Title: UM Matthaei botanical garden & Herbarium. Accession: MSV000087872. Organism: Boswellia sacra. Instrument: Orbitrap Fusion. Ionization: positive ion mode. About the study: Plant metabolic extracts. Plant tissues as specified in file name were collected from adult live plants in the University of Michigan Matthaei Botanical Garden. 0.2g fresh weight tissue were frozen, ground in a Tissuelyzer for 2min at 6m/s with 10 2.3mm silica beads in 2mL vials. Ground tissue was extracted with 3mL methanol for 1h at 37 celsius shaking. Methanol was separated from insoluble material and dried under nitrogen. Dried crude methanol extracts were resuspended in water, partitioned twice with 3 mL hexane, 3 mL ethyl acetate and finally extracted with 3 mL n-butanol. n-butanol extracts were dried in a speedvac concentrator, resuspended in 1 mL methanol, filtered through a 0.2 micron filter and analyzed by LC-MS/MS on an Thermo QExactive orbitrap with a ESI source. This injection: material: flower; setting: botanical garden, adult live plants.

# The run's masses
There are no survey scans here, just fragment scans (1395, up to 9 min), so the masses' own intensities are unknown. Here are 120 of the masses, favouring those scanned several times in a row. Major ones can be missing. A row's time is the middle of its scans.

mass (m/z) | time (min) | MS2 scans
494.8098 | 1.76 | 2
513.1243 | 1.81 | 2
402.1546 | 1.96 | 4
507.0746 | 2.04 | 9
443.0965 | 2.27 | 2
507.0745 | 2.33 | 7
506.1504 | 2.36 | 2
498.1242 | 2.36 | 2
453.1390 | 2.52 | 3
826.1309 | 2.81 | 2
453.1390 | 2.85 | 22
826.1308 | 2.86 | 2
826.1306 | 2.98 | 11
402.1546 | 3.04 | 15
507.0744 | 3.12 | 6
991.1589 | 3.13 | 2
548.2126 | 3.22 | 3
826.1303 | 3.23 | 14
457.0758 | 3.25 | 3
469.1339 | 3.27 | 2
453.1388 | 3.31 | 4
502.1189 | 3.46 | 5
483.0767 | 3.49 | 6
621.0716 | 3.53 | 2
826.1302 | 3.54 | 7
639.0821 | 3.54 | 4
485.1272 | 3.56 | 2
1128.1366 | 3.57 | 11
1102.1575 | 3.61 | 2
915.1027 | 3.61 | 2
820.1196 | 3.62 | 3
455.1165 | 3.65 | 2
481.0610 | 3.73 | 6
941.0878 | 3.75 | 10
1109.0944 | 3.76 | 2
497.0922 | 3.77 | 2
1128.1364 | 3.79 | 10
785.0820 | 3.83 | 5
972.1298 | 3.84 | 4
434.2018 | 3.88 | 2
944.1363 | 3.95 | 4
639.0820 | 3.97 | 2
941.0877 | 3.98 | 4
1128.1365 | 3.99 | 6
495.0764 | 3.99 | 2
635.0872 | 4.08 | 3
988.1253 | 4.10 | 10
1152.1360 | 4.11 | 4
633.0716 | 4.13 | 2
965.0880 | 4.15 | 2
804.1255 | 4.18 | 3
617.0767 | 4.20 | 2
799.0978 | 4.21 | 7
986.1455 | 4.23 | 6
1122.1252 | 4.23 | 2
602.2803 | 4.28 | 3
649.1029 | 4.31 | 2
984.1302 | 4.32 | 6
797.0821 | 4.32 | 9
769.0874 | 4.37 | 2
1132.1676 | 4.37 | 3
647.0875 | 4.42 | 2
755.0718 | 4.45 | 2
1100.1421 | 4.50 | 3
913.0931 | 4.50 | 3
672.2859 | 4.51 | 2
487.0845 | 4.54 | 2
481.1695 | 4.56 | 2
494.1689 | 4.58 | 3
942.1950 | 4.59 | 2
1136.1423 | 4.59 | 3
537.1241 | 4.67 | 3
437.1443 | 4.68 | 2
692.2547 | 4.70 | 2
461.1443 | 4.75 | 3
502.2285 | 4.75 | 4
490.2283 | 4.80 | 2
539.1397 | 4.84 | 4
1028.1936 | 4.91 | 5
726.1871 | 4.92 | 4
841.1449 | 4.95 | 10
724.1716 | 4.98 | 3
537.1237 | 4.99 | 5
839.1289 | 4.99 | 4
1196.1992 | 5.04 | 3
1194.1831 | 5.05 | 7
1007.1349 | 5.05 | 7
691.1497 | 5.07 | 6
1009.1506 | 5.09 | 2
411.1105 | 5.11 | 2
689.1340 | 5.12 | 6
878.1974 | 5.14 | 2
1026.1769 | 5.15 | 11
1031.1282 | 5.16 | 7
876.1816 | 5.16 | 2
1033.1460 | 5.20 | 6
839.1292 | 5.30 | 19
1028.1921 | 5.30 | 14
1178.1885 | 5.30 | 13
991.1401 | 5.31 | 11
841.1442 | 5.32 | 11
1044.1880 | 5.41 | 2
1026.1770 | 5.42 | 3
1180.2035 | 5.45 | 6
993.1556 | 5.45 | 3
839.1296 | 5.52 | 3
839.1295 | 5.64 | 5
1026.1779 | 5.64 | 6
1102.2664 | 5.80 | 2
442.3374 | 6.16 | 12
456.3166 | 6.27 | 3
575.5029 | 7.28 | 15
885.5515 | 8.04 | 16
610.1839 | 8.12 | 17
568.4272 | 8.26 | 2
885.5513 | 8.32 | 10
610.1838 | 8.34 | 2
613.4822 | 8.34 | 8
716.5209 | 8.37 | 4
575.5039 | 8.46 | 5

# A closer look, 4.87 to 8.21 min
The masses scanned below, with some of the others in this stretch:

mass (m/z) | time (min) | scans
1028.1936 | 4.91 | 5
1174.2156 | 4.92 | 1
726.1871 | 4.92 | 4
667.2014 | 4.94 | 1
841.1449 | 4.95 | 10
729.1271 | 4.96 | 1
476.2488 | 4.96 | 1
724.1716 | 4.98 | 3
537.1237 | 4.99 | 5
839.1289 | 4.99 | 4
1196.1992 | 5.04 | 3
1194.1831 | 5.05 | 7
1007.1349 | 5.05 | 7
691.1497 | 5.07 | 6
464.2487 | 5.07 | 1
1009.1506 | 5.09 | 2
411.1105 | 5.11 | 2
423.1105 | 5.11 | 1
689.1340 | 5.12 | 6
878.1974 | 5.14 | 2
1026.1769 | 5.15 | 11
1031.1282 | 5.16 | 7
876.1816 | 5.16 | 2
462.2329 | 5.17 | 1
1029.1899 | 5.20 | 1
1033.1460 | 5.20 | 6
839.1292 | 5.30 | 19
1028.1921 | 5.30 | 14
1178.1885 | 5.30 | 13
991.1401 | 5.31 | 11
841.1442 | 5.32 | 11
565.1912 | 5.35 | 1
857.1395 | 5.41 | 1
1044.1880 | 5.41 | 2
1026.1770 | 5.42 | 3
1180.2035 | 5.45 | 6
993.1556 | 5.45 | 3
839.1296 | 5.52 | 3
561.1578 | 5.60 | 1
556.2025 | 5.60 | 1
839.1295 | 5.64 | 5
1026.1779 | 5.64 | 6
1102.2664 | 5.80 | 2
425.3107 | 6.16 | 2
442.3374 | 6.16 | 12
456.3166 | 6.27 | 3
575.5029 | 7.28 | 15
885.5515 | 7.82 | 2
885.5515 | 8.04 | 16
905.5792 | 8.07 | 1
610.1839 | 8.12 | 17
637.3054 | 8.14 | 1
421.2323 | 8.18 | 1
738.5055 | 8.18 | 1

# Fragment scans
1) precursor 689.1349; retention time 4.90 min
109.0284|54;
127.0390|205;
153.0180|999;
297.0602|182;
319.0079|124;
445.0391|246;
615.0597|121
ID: C31H29O18+; most likely C31H28O18 as [M+H]+. No structure assigned. Likely class: Tannins.
Annotated peaks: 109.0284 C6H5O2+ | 153.0180 C7H5O4+ | 297.0602 C13H13O8+ | 445.0391 C20H13O12+ | 615.0597 C27H19O17+ loss of C4H10O

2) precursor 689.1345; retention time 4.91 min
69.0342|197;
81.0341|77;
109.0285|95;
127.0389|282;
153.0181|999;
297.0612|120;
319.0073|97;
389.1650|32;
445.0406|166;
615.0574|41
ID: C31H29O18+; most likely C31H28O18 as [M+H]+. No structure assigned. Likely class: Tannins.
Annotated peaks: 69.0342 C4H5O+ | 81.0341 C5H5O+ | 109.0285 C6H5O2+ | 153.0181 C7H5O4+ | 297.0612 C13H13O8+ | 445.0406 C20H13O12+

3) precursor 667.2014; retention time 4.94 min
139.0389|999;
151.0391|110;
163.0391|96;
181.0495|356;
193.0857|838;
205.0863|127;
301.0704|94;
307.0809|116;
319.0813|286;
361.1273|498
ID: C34H35O14+; most likely C34H34O14 as [M+H]+. No structure assigned. Likely class: Flavonoids.
Annotated peaks: 139.0389 C7H7O3+ | 151.0391 C8H7O3+ | 163.0391 C9H7O3+ | 181.0495 C9H9O4+ | 193.0857 C11H13O3+ | 205.0863 C12H13O3+ | 301.0704 C16H13O6+ | 307.0809 C15H15O7+ | 319.0813 C16H15O7+ | 361.1273 C19H21O7+

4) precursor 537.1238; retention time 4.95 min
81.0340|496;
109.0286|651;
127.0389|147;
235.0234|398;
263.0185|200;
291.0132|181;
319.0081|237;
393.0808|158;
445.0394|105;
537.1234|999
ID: Best ion formula, uncertain: C24H25O14+.
Annotated peaks: 81.0340 C5H5O+ | 109.0286 C6H5O2+ | 235.0234 C11H7O6+ | 263.0185 C12H7O7+ | 291.0132 C13H7O8+ | 393.0808 C18H17O10+ | 537.1234 precursor

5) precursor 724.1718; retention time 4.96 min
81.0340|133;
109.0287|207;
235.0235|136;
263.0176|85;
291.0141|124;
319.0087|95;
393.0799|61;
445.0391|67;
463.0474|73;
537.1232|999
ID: C31H34NO19+; most likely C31H30O19 as [M+NH4]+. No structure assigned. Likely class: Tannins.
Annotated peaks: 81.0340 C5H5O+ | 109.0287 C6H5O2+ | 235.0235 C11H7O6+ | 263.0176 C12H7O7+ | 291.0141 C13H7O8+ | 445.0391 C20H13O12+ | 537.1232 C24H25O14+

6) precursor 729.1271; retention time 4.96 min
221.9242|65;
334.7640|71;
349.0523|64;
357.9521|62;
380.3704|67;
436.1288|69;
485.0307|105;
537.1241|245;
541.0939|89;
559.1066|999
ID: Appears at about the same time as scan 5, and the two masses fit one molecule, C31H30O19, as [M+NH4]+ there and [M+Na]+ here. That would make the ion C31H30NaO19+.
Annotated peaks: 349.0523 C14H14NaO9+ | 537.1241 C24H25O14+ | 541.0939 C24H22NaO13+

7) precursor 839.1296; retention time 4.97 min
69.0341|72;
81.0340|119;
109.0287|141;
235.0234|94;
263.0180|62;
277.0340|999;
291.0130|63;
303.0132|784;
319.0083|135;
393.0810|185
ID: The ion is C38H31O22+. Likely class: Tannins.
Annotated peaks: 69.0341 C4H5O+ | 81.0340 C5H5O+ | 109.0287 C6H5O2+ | 235.0234 C11H7O6+ | 263.0180 C12H7O7+ | 277.0340 C13H9O7+ | 291.0130 C13H7O8+ | 393.0810 C18H17O10+

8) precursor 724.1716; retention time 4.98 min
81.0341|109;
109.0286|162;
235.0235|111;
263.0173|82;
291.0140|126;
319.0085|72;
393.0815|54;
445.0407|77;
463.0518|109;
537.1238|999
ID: C31H34NO19+; most likely C31H30O19 as [M+NH4]+. No structure assigned.
Annotated peaks: 81.0341 C5H5O+ | 109.0286 C6H5O2+ | 235.0235 C11H7O6+ | 291.0140 C13H7O8+ | 393.0815 C18H17O10+ | 445.0407 C20H13O12+ | 463.0518 C20H15O13+ | 537.1238 C24H25O14+

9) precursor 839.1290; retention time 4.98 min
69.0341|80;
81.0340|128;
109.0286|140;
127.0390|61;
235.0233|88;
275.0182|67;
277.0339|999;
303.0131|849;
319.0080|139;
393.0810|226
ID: The ion is C38H31O22+. Likely class: Tannins.
Annotated peaks: 69.0341 C4H5O+ | 81.0340 C5H5O+ | 109.0286 C6H5O2+ | 235.0233 C11H7O6+ | 275.0182 C13H7O7+ | 277.0339 C13H9O7+ | 393.0810 C18H17O10+

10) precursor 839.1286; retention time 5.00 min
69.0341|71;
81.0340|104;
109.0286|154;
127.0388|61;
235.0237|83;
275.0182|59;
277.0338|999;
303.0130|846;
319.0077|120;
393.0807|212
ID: The ion is C38H31O22+.
Annotated peaks: 69.0341 C4H5O+ | 81.0340 C5H5O+ | 109.0286 C6H5O2+ | 235.0237 C11H7O6+ | 275.0182 C13H7O7+ | 277.0338 C13H9O7+ | 393.0807 C18H17O10+

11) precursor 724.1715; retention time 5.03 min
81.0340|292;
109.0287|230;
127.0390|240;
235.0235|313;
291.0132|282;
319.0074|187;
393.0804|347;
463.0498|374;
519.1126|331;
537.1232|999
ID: C31H34NO19+; most likely C31H30O19 as [M+NH4]+. No structure assigned. Likely class: Tannins.
Annotated peaks: 81.0340 C5H5O+ | 109.0287 C6H5O2+ | 235.0235 C11H7O6+ | 291.0132 C13H7O8+ | 393.0804 C18H17O10+ | 463.0498 C20H15O13+ | 519.1126 C24H23O13+ | 537.1232 C24H25O14+

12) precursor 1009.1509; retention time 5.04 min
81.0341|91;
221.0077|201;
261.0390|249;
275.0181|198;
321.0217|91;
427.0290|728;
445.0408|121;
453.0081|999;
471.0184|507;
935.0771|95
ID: Best ion formula, uncertain: C45H37O27+. Another ion of the same compound would help confirm this.
Annotated peaks: 81.0341 C5H5O+ | 261.0390 C13H9O6+ | 275.0181 C13H7O7+ | 427.0290 C20H11O11+ | 445.0408 C20H13O12+ | 471.0184 C21H11O13+ | 935.0771 C41H27O26+ loss of C4H10O

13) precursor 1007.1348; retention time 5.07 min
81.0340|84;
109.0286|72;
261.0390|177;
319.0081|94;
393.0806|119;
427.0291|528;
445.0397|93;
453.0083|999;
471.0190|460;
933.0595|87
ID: Fragments with one fitting formula: 109.0286 C6H5O2+, 81.0340 C5H5O+.

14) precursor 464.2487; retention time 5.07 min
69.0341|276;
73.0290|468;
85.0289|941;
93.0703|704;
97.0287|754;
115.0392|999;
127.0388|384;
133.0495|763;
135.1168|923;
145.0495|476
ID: C21H38NO10+; most likely C21H34O10 as [M+NH4]+. No structure assigned. Likely class: Prenol lipids.
Annotated peaks: 69.0341 C4H5O+ | 73.0290 C3H5O2+ | 85.0289 C4H5O2+ | 93.0703 C7H9+ | 97.0287 C5H5O2+ | 115.0392 C5H7O3+ | 133.0495 C5H9O4+ | 135.1168 C10H15+ | 145.0495 C6H9O4+
Ranked candidates for C21H34O10 [M+NH4]+: CC1(C)C2CC=C(COC3OC(COC4OCC(O)(CO)C4O)C(O)C(O)C3O)C1C2 (0.07) | CC1(C)C2CC=C(COC3OC(COC4OC(CO)C(O)C4O)C(O)C(O)C3O)C1C2 (0.06) | CC1(C)C2C=C(COC3OC(COC4OCC(O)(CO)C4O)C(O)C(O)C3O)CC1C2 (0.06) | CC1(C)C2CC=C(COC3OC(COC4OCC(O)C(O)C4O)C(O)C(O)C3O)C1C2 (0.05) | other (0.76)

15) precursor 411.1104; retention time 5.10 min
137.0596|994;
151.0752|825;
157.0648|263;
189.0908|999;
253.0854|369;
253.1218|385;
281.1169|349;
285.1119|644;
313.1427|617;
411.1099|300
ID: C19H23O8S+; most likely C19H22O8S as [M+H]+. No structure assigned.
Annotated peaks: 137.0596 C8H9O2+ | 151.0752 C9H11O2+ | 157.0648 C11H9O+ | 189.0908 C12H13O2+ | 253.0854 C16H13O3+ | 253.1218 C17H17O2+ | 281.1169 C18H17O3+ | 285.1119 C17H17O4+ | 313.1427 C19H21O4+ loss of H2O4S | 411.1099 precursor

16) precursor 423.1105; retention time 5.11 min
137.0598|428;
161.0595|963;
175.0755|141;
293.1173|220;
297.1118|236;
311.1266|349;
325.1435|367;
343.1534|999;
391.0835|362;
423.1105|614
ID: C20H23O8S+; most likely C20H22O8S as [M+H]+. No structure assigned. Likely class: 2-arylbenzofuran flavonoids.
Annotated peaks: 137.0598 C8H9O2+ | 161.0595 C10H9O2+ | 175.0755 C11H11O2+ | 293.1173 C19H17O3+ | 297.1118 C18H17O4+ | 311.1266 C19H19O4+ | 325.1435 C20H21O4+ loss of H2O4S | 343.1534 C20H23O5+ loss of SO3 | 391.0835 C19H19O7S+ loss of CH4O | 423.1105 precursor

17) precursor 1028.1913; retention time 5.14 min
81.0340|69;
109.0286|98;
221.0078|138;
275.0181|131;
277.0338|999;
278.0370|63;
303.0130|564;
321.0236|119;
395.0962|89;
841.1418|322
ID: C45H42NO27+; most likely C45H38O27 as [M+NH4]+. No structure assigned. Likely class: Tannins.
Annotated peaks: 81.0340 C5H5O+ | 109.0286 C6H5O2+ | 275.0181 C13H7O7+ | 277.0338 C13H9O7+ | 321.0236 C14H9O9+ | 395.0962 C18H19O10+
Ranked candidates for C45H38O27 [M+NH4]+: CCCCOC(=O)CC1C(=O)OC2C3COC(=O)c4cc(O)c(O)c(O)c4-c4c(cc(O)c(O)c4O)C(=O)OC2C(OC(=O)c2cc(O)c(O)c4c2C1C(O)C(=O)O4)C(OC(=O)c1cc(O)c(O)c(O)c1)O3 (in silico) (0.15) | other (0.85)

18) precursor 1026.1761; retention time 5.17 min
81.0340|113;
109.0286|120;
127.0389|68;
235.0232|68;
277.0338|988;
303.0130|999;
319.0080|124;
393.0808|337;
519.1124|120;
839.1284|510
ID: Best ion formula, uncertain: C45H40NO27+. Likely class: Tannins.
Annotated peaks: 81.0340 C5H5O+ | 109.0286 C6H5O2+ | 235.0232 C11H7O6+ | 277.0338 C13H9O7+ | 393.0808 C18H17O10+ | 519.1124 C24H23O13+ | 839.1284 C38H31O22+

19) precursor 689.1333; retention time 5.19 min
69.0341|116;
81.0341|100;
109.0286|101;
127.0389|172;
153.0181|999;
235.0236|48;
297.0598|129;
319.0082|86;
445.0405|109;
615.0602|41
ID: C31H29O18+; most likely C31H28O18 as [M+H]+. No structure assigned.
Annotated peaks: 69.0341 C4H5O+ | 81.0341 C5H5O+ | 109.0286 C6H5O2+ | 153.0181 C7H5O4+ | 235.0236 C11H7O6+ | 297.0598 C13H13O8+ | 445.0405 C20H13O12+ | 615.0602 C27H19O17+ loss of C4H10O

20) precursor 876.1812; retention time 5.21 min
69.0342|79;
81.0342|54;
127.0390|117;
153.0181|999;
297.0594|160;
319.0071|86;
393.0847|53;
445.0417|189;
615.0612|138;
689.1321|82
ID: No confident match or formula.

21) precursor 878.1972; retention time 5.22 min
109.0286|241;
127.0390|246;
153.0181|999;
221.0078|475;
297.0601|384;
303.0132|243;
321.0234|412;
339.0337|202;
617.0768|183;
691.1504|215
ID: Best ion formula, uncertain: C38H40NO23+.
Annotated peaks: 109.0286 C6H5O2+ | 153.0181 C7H5O4+ | 297.0601 C13H13O8+ | 321.0234 C14H9O9+ | 339.0337 C14H11O10+ | 617.0768 C27H21O17+ | 691.1504 C31H31O18+

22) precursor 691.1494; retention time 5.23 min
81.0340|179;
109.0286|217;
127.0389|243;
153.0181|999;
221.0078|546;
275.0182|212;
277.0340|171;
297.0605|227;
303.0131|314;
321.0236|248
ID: Best ion formula, uncertain: C31H31O18+.
Annotated peaks: 81.0340 C5H5O+ | 109.0286 C6H5O2+ | 153.0181 C7H5O4+ | 275.0182 C13H7O7+ | 277.0340 C13H9O7+ | 297.0605 C13H13O8+ | 321.0236 C14H9O9+

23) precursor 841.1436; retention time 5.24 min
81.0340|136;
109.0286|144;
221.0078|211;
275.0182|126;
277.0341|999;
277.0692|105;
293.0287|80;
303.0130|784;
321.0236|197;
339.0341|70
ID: Best ion formula, uncertain: C38H33O22+.
Annotated peaks: 81.0340 C5H5O+ | 109.0286 C6H5O2+ | 275.0182 C13H7O7+ | 277.0341 C13H9O7+ | 293.0287 C13H9O8+ | 321.0236 C14H9O9+ | 339.0341 C14H11O10+

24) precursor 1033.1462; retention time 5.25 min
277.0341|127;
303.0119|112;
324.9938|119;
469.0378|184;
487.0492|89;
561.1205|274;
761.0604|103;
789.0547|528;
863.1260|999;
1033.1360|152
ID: C45H38NaO27+; most likely C45H38O27 as [M+Na]+. No structure assigned. Another ion of the same compound would help confirm this.
Annotated peaks: 277.0341 C13H9O7+ | 303.0119 C12H8NaO8+ | 469.0378 C20H14NaO12+ | 863.1260 C38H32NaO22+

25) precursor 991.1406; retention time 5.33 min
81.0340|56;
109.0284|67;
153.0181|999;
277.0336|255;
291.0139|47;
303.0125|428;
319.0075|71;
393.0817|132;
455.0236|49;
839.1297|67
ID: Fragments with one fitting formula: 109.0284 C6H5O2+, 81.0340 C5H5O+.

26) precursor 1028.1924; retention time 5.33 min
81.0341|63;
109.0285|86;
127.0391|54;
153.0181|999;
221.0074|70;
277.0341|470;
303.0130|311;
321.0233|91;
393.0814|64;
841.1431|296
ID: C45H42NO27+; most likely C45H38O27 as [M+NH4]+. No structure assigned. Likely class: Tannins. This scan alone may not settle the call.
Annotated peaks: 81.0341 C5H5O+ | 109.0285 C6H5O2+ | 153.0181 C7H5O4+ | 277.0341 C13H9O7+ | 321.0233 C14H9O9+ | 393.0814 C18H17O10+ | 841.1431 C38H33O22+
Ranked candidates for C45H38O27 [M+NH4]+: CCCCOC(=O)CC1C(=O)OC2C3COC(=O)c4cc(O)c(O)c(O)c4-c4c(cc(O)c(O)c4O)C(=O)OC2C(OC(=O)c2cc(O)c(O)c4c2C1C(O)C(=O)O4)C(OC(=O)c1cc(O)c(O)c(O)c1)O3 (in silico) (0.12) | other (0.88)

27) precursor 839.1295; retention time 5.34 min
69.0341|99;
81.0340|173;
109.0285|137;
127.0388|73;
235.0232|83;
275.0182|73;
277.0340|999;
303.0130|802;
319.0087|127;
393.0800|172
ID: C38H31O22+; most likely C38H30O22 as [M+H]+. No structure assigned.
Annotated peaks: 69.0341 C4H5O+ | 81.0340 C5H5O+ | 109.0285 C6H5O2+ | 235.0232 C11H7O6+ | 275.0182 C13H7O7+ | 277.0340 C13H9O7+

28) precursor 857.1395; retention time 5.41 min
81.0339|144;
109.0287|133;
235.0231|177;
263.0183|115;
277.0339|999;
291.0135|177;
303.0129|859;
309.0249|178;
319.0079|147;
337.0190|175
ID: Best ion formula, uncertain: C38H33O23+.
Annotated peaks: 81.0339 C5H5O+ | 109.0287 C6H5O2+ | 235.0231 C11H7O6+ | 263.0183 C12H7O7+ | 277.0339 C13H9O7+ | 291.0135 C13H7O8+ | 309.0249 C13H9O9+ | 337.0190 C14H9O10+

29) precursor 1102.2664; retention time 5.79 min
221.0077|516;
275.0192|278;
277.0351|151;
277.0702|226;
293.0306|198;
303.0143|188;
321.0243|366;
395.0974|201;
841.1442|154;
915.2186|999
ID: Not annotated.

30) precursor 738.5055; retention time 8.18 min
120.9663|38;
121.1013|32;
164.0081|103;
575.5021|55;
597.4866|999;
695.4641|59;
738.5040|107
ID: The ion is C41H73NO8P+. Likely class: Glycerophospholipids.
Annotated peaks: 575.5021 C37H67O4+ | 597.4866 C39H65O4+ | 695.4641 C39H68O8P+ loss of C2H5N | 738.5040 precursor

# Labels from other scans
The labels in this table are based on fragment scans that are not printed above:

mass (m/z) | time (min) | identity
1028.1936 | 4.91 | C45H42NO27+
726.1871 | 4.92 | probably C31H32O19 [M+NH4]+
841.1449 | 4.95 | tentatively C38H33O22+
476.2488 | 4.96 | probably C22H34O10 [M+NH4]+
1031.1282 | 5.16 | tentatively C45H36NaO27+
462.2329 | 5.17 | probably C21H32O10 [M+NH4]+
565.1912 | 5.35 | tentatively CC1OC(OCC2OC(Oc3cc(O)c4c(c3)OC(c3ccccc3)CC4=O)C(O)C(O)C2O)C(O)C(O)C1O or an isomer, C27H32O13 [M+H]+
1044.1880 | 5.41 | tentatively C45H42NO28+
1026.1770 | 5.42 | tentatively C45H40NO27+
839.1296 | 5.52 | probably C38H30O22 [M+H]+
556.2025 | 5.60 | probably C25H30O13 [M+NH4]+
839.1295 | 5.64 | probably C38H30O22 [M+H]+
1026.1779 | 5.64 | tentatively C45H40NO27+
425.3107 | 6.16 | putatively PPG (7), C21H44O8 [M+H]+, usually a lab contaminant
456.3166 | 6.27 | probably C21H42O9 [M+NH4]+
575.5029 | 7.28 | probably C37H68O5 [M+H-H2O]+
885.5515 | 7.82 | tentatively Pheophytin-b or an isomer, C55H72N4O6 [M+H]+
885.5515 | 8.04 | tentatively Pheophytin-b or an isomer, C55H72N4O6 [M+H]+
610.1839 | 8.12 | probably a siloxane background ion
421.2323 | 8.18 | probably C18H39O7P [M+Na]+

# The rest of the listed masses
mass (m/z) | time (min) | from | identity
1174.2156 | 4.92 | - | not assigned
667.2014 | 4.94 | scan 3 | probably C34H34O14 [M+H]+
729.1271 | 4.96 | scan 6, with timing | probably [M+Na]+ of the molecule that gives 724.1716 (C31H30O19)
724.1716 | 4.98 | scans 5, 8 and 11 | probably C31H30O19 [M+NH4]+
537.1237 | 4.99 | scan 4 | tentatively C24H25O14+
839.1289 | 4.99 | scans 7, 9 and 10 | C38H31O22+
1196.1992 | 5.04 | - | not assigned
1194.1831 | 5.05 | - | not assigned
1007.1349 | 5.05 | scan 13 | not assigned
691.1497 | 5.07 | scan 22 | tentatively C31H31O18+
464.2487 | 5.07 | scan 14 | probably C21H34O10 [M+NH4]+
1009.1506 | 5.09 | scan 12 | tentatively C45H37O27+
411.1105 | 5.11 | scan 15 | probably C19H22O8S [M+H]+
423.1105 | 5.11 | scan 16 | probably C20H22O8S [M+H]+
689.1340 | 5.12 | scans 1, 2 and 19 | probably C31H28O18 [M+H]+
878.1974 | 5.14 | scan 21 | tentatively C38H40NO23+
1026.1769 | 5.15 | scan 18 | tentatively C45H40NO27+
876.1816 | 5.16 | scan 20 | not assigned
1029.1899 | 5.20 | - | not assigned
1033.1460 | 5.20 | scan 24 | probably C45H38O27 [M+Na]+
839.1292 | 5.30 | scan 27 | probably C38H30O22 [M+H]+
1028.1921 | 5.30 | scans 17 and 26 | probably C45H38O27 [M+NH4]+
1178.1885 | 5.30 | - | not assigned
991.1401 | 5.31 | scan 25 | not assigned
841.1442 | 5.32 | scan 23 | tentatively C38H33O22+
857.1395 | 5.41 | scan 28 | tentatively C38H33O23+
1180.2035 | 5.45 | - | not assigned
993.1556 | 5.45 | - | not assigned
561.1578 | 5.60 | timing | probably [M+Na]+ of the molecule that gives 556.2025 (C25H30O13)
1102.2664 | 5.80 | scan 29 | not assigned
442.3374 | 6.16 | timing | probably [M+NH4]+ of the molecule that gives 425.3107 (putatively PPG (7)), usually a lab contaminant
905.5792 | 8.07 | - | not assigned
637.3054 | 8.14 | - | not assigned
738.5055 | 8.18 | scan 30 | C41H73NO8P+

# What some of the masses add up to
- At 4.98 min, 2 masses probably come from one molecule, C31H30O19: 724.1716 [M+NH4]+ and 729.1271 [M+Na]+.
- At 5.60 min, 2 masses probably come from one molecule, C25H30O13: 556.2025 [M+NH4]+ and 561.1578 [M+Na]+.
- At 6.16 min, 2 masses probably come from one molecule, putatively PPG (7) (C21H44O8), usually a lab contaminant: 425.3107 [M+H]+ and 442.3374 [M+NH4]+.